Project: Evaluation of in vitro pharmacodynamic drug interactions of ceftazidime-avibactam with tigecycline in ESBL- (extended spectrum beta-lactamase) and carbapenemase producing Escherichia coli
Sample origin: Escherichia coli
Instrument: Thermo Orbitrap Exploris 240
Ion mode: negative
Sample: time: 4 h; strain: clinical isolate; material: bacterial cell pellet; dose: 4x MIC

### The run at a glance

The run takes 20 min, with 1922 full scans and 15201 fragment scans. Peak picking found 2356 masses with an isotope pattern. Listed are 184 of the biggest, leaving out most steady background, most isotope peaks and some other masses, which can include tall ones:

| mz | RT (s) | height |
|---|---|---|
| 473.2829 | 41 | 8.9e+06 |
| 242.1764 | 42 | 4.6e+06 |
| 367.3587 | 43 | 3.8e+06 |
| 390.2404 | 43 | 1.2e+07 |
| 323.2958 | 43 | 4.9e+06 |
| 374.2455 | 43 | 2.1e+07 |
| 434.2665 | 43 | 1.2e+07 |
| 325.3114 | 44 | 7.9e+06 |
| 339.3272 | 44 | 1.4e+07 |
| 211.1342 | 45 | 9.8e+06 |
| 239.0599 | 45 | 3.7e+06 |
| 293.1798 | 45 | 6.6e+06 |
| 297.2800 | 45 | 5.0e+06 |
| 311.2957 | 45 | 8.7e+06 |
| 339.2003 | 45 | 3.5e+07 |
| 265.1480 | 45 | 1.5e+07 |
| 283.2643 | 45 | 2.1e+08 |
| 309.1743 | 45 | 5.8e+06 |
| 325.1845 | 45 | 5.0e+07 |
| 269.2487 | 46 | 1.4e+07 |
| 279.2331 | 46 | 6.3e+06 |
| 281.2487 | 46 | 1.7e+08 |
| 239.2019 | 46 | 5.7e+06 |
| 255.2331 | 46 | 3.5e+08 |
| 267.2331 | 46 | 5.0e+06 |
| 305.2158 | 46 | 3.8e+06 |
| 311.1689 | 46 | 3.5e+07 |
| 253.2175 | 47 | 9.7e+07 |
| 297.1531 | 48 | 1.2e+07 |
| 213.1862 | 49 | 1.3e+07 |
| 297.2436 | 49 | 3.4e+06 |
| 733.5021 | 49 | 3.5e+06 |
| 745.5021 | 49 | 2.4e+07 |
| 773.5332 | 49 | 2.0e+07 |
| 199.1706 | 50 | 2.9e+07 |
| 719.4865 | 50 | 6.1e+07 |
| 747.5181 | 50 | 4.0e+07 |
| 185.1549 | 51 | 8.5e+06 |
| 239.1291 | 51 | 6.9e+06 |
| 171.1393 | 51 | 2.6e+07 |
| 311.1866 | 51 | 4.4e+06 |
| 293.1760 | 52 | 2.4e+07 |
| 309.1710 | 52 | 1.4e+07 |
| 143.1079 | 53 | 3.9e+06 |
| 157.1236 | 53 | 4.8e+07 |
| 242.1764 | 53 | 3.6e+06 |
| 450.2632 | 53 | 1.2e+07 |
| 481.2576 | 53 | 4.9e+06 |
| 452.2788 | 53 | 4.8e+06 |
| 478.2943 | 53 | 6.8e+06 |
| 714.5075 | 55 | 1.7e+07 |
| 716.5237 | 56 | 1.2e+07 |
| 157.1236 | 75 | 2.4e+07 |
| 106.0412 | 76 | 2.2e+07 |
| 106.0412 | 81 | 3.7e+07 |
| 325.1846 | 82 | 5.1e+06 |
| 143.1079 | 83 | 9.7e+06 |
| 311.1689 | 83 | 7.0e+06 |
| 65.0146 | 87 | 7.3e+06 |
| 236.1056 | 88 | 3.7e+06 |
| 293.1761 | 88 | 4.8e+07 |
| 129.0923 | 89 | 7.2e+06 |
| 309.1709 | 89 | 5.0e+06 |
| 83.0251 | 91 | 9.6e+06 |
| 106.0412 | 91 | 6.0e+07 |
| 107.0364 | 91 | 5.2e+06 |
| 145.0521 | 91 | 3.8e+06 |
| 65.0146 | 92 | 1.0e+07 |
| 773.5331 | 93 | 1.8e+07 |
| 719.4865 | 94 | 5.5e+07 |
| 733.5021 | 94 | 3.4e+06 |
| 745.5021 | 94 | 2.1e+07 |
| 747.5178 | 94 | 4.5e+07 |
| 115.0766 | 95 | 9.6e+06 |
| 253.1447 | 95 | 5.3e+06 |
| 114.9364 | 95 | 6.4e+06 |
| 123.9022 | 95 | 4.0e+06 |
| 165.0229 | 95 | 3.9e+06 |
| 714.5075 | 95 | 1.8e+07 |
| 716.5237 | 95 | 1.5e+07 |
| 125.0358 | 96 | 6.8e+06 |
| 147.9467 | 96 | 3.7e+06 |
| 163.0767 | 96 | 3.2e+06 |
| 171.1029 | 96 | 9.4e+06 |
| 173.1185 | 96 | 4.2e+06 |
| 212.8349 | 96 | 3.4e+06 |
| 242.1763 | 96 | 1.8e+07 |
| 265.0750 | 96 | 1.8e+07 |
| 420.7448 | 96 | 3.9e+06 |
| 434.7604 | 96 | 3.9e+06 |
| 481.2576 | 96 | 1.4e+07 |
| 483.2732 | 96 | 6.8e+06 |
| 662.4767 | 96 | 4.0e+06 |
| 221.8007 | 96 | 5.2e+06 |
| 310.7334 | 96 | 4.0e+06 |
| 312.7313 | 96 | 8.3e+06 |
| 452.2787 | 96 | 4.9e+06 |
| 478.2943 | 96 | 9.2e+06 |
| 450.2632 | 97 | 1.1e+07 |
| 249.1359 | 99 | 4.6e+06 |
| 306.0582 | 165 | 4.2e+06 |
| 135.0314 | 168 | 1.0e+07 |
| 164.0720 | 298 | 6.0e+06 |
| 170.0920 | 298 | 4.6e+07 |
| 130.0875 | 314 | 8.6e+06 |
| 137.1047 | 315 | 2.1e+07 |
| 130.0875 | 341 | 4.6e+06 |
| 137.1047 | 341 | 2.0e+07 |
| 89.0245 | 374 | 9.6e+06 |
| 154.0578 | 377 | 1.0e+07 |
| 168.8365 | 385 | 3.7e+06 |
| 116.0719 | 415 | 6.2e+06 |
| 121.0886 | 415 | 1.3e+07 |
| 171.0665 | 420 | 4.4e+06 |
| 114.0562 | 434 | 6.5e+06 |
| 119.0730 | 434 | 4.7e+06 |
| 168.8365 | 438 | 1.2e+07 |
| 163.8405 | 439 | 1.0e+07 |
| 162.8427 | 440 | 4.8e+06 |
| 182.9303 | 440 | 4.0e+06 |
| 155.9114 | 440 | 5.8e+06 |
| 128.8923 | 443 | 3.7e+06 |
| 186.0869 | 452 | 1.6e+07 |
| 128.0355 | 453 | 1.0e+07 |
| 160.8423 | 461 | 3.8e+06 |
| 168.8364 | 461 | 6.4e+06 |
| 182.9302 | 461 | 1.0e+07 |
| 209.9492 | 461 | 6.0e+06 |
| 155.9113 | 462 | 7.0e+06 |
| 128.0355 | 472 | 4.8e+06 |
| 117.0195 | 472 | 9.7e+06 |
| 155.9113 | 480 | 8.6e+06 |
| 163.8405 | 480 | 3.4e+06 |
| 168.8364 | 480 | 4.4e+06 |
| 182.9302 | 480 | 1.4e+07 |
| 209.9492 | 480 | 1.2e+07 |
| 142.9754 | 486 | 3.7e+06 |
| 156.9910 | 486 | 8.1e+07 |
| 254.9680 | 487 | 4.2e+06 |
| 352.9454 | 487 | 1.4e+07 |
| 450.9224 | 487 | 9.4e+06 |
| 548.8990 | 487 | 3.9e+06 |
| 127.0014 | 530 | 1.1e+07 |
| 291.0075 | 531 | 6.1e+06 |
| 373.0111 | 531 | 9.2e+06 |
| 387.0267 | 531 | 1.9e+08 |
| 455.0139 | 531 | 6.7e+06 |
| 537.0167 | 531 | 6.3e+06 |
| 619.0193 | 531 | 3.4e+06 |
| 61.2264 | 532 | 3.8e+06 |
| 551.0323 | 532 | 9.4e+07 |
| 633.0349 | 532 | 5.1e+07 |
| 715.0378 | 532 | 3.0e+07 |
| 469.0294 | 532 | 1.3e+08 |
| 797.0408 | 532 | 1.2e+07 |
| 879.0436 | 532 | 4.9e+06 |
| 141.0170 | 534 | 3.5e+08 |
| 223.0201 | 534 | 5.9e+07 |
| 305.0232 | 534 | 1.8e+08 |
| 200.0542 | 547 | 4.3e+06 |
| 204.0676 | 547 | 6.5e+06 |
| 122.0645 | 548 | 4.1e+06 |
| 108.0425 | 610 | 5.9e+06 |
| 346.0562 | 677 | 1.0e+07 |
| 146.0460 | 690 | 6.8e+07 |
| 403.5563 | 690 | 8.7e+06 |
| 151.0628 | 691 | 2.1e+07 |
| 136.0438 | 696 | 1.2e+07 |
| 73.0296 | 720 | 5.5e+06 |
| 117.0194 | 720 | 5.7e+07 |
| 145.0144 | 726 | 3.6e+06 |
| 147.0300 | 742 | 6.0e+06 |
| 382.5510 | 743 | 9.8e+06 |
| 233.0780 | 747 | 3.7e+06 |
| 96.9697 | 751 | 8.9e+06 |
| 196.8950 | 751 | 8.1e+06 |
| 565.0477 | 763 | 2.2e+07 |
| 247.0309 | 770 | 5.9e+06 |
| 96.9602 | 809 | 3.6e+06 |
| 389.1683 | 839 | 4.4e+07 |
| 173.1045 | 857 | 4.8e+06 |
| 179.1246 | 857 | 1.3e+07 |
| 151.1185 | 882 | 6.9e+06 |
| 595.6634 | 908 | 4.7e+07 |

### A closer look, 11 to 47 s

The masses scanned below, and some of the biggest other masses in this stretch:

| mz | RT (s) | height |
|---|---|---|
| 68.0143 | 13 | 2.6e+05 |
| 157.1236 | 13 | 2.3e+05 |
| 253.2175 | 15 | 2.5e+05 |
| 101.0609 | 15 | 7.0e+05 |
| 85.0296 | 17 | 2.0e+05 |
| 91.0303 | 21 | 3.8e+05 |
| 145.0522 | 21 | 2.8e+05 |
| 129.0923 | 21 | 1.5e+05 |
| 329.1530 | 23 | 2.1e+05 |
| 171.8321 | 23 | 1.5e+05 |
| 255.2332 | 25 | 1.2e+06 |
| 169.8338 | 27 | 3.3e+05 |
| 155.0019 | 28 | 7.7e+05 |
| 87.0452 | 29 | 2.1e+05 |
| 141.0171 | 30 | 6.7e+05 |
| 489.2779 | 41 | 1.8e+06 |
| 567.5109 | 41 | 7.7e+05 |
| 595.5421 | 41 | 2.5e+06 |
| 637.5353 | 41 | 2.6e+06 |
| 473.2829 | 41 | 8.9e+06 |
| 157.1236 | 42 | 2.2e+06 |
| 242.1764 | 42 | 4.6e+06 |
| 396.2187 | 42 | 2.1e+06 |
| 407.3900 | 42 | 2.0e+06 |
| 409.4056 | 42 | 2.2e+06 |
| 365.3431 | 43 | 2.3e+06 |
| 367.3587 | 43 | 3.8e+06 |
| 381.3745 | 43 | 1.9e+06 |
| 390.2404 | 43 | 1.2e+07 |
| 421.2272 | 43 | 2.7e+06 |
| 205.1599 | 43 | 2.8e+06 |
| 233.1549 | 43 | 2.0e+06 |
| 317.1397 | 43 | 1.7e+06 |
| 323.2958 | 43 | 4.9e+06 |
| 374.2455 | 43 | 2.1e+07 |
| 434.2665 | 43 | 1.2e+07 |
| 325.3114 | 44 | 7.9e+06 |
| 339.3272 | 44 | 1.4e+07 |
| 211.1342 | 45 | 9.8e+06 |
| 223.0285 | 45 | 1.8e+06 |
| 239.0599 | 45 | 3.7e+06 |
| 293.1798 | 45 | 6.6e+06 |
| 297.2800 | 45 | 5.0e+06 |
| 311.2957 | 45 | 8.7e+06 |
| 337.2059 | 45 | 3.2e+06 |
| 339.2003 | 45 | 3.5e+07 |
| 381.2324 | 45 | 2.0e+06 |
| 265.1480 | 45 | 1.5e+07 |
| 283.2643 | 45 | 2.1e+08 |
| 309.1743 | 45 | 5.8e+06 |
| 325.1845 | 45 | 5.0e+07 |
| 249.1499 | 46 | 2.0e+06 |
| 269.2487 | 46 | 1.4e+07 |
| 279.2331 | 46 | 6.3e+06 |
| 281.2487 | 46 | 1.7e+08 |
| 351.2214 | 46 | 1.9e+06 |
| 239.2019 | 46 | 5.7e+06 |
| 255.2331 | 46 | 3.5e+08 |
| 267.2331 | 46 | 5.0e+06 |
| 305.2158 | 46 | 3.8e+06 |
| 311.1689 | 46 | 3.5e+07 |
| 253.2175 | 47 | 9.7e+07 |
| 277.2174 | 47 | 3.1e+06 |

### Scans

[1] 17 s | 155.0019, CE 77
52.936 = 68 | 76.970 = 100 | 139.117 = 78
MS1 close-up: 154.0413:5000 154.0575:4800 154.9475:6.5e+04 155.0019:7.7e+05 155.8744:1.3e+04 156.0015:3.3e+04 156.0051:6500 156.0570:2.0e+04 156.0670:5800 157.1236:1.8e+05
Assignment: Best ion formula, uncertain: C3H7O5S-. This scan alone may not settle the call.

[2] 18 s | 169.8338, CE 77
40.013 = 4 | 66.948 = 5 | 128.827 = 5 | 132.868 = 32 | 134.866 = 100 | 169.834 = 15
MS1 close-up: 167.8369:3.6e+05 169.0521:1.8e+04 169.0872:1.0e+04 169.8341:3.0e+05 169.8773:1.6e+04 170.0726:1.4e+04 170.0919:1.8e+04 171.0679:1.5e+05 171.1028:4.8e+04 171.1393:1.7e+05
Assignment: Reads as inorganic or metal-containing ion. This scan alone may not settle the call. Estimated probability 0.78.

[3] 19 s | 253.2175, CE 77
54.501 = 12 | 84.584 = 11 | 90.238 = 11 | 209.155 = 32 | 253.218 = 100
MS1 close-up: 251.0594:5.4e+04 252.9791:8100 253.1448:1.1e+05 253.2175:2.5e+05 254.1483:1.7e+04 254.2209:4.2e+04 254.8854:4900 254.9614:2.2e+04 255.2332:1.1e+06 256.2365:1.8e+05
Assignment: Ion formula C16H29O2-; adduct and structure open. This scan alone may not settle the call.

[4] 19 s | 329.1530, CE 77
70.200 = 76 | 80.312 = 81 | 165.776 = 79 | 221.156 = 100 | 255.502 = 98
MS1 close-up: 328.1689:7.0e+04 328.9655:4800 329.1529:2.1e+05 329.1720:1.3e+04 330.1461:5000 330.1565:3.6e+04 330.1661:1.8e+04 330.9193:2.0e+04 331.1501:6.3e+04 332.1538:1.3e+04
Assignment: Ion formula C17H26ClO4-; adduct and structure open. This ion alone may not settle the call. Some main peaks are unassigned, so the spectrum may be mixed.

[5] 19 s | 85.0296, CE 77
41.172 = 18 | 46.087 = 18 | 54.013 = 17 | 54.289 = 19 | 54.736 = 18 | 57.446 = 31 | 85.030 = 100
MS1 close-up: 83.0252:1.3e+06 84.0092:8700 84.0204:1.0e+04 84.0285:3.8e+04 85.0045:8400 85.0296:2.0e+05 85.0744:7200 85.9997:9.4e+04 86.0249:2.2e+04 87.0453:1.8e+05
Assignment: Ion formula C4H5O2-; adduct and structure open. This scan alone may not settle the call. Some main peaks are unassigned, so the spectrum may be mixed.

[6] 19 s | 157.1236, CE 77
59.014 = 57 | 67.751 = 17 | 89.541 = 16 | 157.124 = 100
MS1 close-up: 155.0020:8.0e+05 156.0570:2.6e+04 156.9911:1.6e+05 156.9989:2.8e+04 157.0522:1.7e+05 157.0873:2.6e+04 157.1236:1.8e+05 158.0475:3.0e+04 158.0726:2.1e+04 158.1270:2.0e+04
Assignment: C9H17O2-; most likely C9H18O2 as [M-H]-. No structure assigned. This scan alone may not settle the call. Estimated probability 0.92. The spectrum may be mixed.
Candidates for C9H18O2 [M-H]-, with the chance of each: 0.16 3,5,5-trimethyl-hexanoic acid, CC(CC(=O)O)CC(C)(C)C; 0.84 none of these

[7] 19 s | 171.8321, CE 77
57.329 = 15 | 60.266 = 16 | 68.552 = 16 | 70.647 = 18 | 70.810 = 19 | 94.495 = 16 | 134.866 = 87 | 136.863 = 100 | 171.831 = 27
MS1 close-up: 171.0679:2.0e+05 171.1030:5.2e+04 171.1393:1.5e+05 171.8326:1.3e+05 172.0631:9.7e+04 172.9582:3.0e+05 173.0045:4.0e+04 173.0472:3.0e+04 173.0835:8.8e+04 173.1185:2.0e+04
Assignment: Reads as inorganic or metal-containing ion. This scan alone may not settle the call. Estimated probability 0.78. The spectrum may be mixed.

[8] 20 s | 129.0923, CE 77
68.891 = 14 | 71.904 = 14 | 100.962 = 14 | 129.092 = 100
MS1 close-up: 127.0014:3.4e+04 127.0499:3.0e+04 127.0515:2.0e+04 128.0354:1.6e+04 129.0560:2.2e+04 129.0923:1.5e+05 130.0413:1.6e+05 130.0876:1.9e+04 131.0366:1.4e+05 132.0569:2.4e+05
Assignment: Ion formula C7H13O2-; adduct and structure open.

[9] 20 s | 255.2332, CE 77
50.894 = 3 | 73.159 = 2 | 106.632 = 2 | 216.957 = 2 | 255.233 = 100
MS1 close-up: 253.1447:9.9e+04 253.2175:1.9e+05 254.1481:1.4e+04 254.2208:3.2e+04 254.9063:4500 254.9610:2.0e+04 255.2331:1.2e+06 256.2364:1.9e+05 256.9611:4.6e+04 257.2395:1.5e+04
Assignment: Ion formula C16H31O2-; adduct and structure open. This scan alone may not settle the call.

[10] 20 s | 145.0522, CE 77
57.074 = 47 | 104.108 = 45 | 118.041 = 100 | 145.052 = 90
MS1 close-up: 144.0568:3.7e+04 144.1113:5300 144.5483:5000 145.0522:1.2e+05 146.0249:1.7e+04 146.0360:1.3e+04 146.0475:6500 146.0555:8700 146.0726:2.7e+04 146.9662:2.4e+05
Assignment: Neutral losses: HCN to 118.041. C7H5N4-; most likely C7H6N4 as [M-H]-. No structure assigned. Estimated probability 0.90.

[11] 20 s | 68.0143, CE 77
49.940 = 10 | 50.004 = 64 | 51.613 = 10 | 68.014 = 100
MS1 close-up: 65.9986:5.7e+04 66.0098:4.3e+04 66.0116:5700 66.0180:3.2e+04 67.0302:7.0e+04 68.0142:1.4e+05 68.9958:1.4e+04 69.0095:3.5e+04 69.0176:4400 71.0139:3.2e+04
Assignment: Neutral losses: H2O to 50.004. C3H2NO-; most likely C3H3NO as [M-H]-. No structure assigned. This scan alone may not settle the call. Estimated probability 0.86.

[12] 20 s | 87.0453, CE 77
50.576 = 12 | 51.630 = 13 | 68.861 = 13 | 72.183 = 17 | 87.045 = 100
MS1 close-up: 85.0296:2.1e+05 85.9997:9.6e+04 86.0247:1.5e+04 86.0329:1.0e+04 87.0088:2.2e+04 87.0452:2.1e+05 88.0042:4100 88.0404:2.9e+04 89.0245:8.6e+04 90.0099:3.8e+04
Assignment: Best ion formula, uncertain: C4H7O2-. This scan alone may not settle the call.

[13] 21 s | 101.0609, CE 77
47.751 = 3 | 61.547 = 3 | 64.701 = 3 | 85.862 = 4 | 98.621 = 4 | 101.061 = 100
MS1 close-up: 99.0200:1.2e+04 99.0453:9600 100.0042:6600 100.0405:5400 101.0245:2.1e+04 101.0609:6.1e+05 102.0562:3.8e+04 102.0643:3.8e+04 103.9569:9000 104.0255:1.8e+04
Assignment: Ion formula C5H9O2-; adduct and structure open. This scan alone may not settle the call.

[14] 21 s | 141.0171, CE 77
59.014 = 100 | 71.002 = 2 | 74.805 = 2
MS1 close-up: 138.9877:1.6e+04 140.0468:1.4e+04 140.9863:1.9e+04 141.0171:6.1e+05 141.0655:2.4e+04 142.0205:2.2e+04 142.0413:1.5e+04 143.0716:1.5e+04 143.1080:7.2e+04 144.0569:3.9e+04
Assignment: Probably not a sample metabolite as such: salt cluster ion, C4H6O4Na-. This scan alone may not settle the call. Estimated probability 0.95.

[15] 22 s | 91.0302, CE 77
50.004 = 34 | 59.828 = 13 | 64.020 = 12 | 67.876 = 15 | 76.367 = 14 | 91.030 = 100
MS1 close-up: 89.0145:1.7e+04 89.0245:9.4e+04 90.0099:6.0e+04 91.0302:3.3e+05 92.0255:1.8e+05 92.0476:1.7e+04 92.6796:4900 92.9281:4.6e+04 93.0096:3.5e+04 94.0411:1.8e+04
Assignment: Neutral losses: HCN to 64.020. C5H3N2-; most likely C5H4N2 as [M-H]-. No structure assigned. Estimated probability 0.98.
Candidates for C5H4N2 [M-H]-, with the chance of each: 0.11 Pyrrole-2-carbonitrile, N#Cc1ccc[nH]1; 0.07 1H-pyrrole-3-carbonitrile, N#Cc1cc[nH]c1; 0.03 pent-2-enedinitrile, N#CC=CCC#N; 0.79 none of these

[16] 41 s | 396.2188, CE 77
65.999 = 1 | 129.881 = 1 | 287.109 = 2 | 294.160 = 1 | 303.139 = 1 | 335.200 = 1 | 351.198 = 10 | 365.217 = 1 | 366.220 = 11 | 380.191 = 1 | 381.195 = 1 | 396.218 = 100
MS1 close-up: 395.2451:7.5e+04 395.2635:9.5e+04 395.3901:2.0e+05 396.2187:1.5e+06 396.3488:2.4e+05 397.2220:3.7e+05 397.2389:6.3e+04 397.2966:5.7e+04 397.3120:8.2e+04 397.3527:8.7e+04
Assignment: Level 4: C24H31NO4 | [M-H]-.

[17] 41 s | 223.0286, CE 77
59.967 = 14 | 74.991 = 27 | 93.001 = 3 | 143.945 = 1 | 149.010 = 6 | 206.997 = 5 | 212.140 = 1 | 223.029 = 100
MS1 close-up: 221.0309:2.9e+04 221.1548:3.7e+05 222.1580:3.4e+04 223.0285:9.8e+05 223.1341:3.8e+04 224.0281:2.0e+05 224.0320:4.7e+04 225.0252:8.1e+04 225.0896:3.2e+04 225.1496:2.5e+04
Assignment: Precursor ion composition C7H11O6S-; no structure assigned.

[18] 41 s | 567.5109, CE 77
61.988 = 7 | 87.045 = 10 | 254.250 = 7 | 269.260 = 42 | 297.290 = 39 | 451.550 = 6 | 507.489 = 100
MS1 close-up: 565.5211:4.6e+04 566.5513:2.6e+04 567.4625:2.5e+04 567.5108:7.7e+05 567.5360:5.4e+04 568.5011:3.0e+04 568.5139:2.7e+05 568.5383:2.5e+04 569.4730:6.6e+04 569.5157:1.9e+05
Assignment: C34H67N2O4-; most likely C32H64N2O2 as [M+CH3COO]-. No structure assigned. Estimated probability 0.92. Class: Fatty Acyls.
Candidates for C32H64N2O2 [M+CH3COO]-, with the chance of each: 0.48 N-[2-(tetradecanoylamino)ethyl]hexadecanamide, CCCCCCCCCCCCCCCC(=O)NCCNC(=O)CCCCCCCCCCCCC; 0.03 N-[4-(tetradecanoylamino)butyl]tetradecanamide, CCCCCCCCCCCCCC(=O)NCCCCNC(=O)CCCCCCCCCCCCC; 0.49 none of these

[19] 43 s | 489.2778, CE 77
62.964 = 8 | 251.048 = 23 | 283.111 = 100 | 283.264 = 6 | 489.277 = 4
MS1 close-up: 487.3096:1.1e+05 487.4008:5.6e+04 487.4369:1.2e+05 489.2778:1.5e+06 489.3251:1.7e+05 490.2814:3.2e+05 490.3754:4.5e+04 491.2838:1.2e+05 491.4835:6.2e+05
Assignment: C28H42O5P-; most likely C28H43O5P as [M-H]-. No structure assigned. Estimated probability 0.85. Class: Organic phosphoric acids and derivatives.

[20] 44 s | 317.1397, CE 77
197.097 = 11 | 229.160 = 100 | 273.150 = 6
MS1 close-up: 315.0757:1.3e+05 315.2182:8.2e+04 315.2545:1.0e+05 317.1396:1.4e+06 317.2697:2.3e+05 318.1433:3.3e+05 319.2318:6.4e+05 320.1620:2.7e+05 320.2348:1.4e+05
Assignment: C18H21O5-; most likely C18H22O5 as [M-H]-. No structure assigned. Estimated probability 0.78.

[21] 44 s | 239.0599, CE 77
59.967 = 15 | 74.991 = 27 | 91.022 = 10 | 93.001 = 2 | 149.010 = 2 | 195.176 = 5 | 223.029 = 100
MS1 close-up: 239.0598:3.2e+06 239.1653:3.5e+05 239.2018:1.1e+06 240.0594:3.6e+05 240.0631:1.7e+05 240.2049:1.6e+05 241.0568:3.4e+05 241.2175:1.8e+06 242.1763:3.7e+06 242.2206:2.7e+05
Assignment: Best formula C8H16O6S as [M-H]-; not identified further.

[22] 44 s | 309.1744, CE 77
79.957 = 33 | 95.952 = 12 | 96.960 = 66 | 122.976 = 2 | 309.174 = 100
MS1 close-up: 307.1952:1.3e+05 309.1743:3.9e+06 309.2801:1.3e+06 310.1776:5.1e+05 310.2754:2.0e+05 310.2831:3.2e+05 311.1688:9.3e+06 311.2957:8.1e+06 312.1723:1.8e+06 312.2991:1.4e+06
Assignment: [M-H]- of C14H30O5S; probably C12-ae1s (tentative), CCCCCCCCCCCCOCCOS(=O)(=O)O or a near isomer. Estimated probability 0.80. Class: Organic sulfuric acids and derivatives.

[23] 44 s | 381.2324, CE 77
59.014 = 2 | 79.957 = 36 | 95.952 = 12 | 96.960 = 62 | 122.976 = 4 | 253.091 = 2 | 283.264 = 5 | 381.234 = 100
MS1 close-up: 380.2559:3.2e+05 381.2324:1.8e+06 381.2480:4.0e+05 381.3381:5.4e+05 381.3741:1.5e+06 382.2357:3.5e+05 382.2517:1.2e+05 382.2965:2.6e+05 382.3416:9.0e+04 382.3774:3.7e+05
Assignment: [M-H]- of C18H38O6S; a weak lead is 2-(2-tetradecoxyethoxy)ethyl hydrogen sulfate, CCCCCCCCCCCCCCOCCOCCOS(=O)(=O)O or something close to it. Estimated probability 0.57. Class: Organic sulfuric acids and derivatives. The spectrum may be mixed.

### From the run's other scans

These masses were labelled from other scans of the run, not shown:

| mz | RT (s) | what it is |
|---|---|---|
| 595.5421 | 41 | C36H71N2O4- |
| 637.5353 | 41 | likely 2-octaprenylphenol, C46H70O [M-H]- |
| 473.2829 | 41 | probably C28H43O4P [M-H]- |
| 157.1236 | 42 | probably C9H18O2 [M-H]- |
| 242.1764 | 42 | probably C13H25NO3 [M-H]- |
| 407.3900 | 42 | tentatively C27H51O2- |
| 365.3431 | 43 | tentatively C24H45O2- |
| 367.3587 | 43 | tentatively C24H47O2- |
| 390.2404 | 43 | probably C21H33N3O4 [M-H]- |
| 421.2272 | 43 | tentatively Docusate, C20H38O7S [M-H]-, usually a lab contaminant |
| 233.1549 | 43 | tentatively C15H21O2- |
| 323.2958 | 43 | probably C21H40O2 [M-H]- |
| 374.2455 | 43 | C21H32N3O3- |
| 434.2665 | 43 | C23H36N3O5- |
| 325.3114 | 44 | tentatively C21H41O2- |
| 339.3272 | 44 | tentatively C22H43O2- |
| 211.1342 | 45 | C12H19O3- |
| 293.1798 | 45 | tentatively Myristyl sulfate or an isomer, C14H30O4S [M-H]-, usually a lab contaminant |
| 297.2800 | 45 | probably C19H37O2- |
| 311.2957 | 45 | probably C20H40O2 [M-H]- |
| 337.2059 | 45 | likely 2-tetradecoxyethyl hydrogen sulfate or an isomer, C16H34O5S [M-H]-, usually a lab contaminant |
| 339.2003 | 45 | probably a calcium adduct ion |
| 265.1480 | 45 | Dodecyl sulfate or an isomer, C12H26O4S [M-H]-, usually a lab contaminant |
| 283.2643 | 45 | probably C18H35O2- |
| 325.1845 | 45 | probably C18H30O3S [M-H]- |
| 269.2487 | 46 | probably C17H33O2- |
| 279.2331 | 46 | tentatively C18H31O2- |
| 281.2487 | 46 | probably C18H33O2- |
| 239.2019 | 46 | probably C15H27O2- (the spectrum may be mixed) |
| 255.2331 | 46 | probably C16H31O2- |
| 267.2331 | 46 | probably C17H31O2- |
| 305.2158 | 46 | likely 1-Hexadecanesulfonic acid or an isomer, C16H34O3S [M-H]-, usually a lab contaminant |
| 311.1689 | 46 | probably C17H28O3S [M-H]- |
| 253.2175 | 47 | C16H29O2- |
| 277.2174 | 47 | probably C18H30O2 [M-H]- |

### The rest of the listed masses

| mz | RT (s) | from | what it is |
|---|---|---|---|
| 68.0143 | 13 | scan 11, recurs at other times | probably C3H3NO [M-H]- (perhaps background, or a peak's tail) |
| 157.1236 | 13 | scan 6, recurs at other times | probably C9H18O2 [M-H]- (the spectrum may be mixed) (perhaps background, or a peak's tail) |
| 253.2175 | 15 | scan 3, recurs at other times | probably C16H29O2- (perhaps background, or a peak's tail) |
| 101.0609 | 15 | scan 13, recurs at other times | probably C5H9O2- (perhaps background, or a peak's tail) |
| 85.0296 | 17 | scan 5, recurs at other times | probably C4H5O2- (the spectrum may be mixed) (perhaps background, or a peak's tail) |
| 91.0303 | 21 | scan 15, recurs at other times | probably C5H4N2 [M-H]- (perhaps background, or a peak's tail) |
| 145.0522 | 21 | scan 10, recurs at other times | probably C7H6N4 [M-H]- (perhaps background, or a peak's tail) |
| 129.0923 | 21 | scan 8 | probably C7H13O2- |
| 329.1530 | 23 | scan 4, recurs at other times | probably C17H26ClO4- (the spectrum may be mixed) (perhaps background, or a peak's tail) |
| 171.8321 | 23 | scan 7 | probably an inorganic or metal-containing ion |
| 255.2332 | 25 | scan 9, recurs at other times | probably C16H31O2- (perhaps background, or a peak's tail) |
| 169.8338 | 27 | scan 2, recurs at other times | probably an inorganic or metal-containing ion (perhaps background, or a peak's tail) |
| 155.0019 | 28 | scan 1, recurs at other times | tentatively C3H7O5S- (perhaps background, or a peak's tail) |
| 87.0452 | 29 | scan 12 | tentatively C4H7O2- |
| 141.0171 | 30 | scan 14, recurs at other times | probably a salt cluster ion (perhaps background, or a peak's tail) |
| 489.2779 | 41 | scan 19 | probably C28H43O5P [M-H]- |
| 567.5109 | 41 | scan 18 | probably C32H64N2O2 [M+CH3COO]- |
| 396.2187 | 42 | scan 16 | probably C24H31NO4 [M-H]- |
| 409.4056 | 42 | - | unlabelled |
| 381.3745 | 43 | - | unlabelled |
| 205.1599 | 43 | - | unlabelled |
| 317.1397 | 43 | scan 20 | probably C18H22O5 [M-H]- |
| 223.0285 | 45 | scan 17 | C7H11O6S- |
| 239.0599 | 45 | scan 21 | probably C8H16O6S [M-H]- |
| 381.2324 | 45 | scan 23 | tentatively 2-(2-tetradecoxyethoxy)ethyl hydrogen sulfate or an isomer, C18H38O6S [M-H]- (the spectrum may be mixed), usually a lab contaminant |
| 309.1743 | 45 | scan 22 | likely C12-ae1s (tentative) or an isomer, C14H30O5S [M-H]-, usually a lab contaminant |
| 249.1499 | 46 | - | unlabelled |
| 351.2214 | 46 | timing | probably [M+HCOO]- of the molecule that gives 305.2158 (likely 1-Hexadecanesulfonic acid or an isomer), usually a lab contaminant |

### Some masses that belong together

- At 46 s, 2 masses probably come from one molecule, likely 1-Hexadecanesulfonic acid or an isomer (C16H34O3S), usually a lab contaminant: 305.2158 [M-H]- and 351.2214 [M+HCOO]-.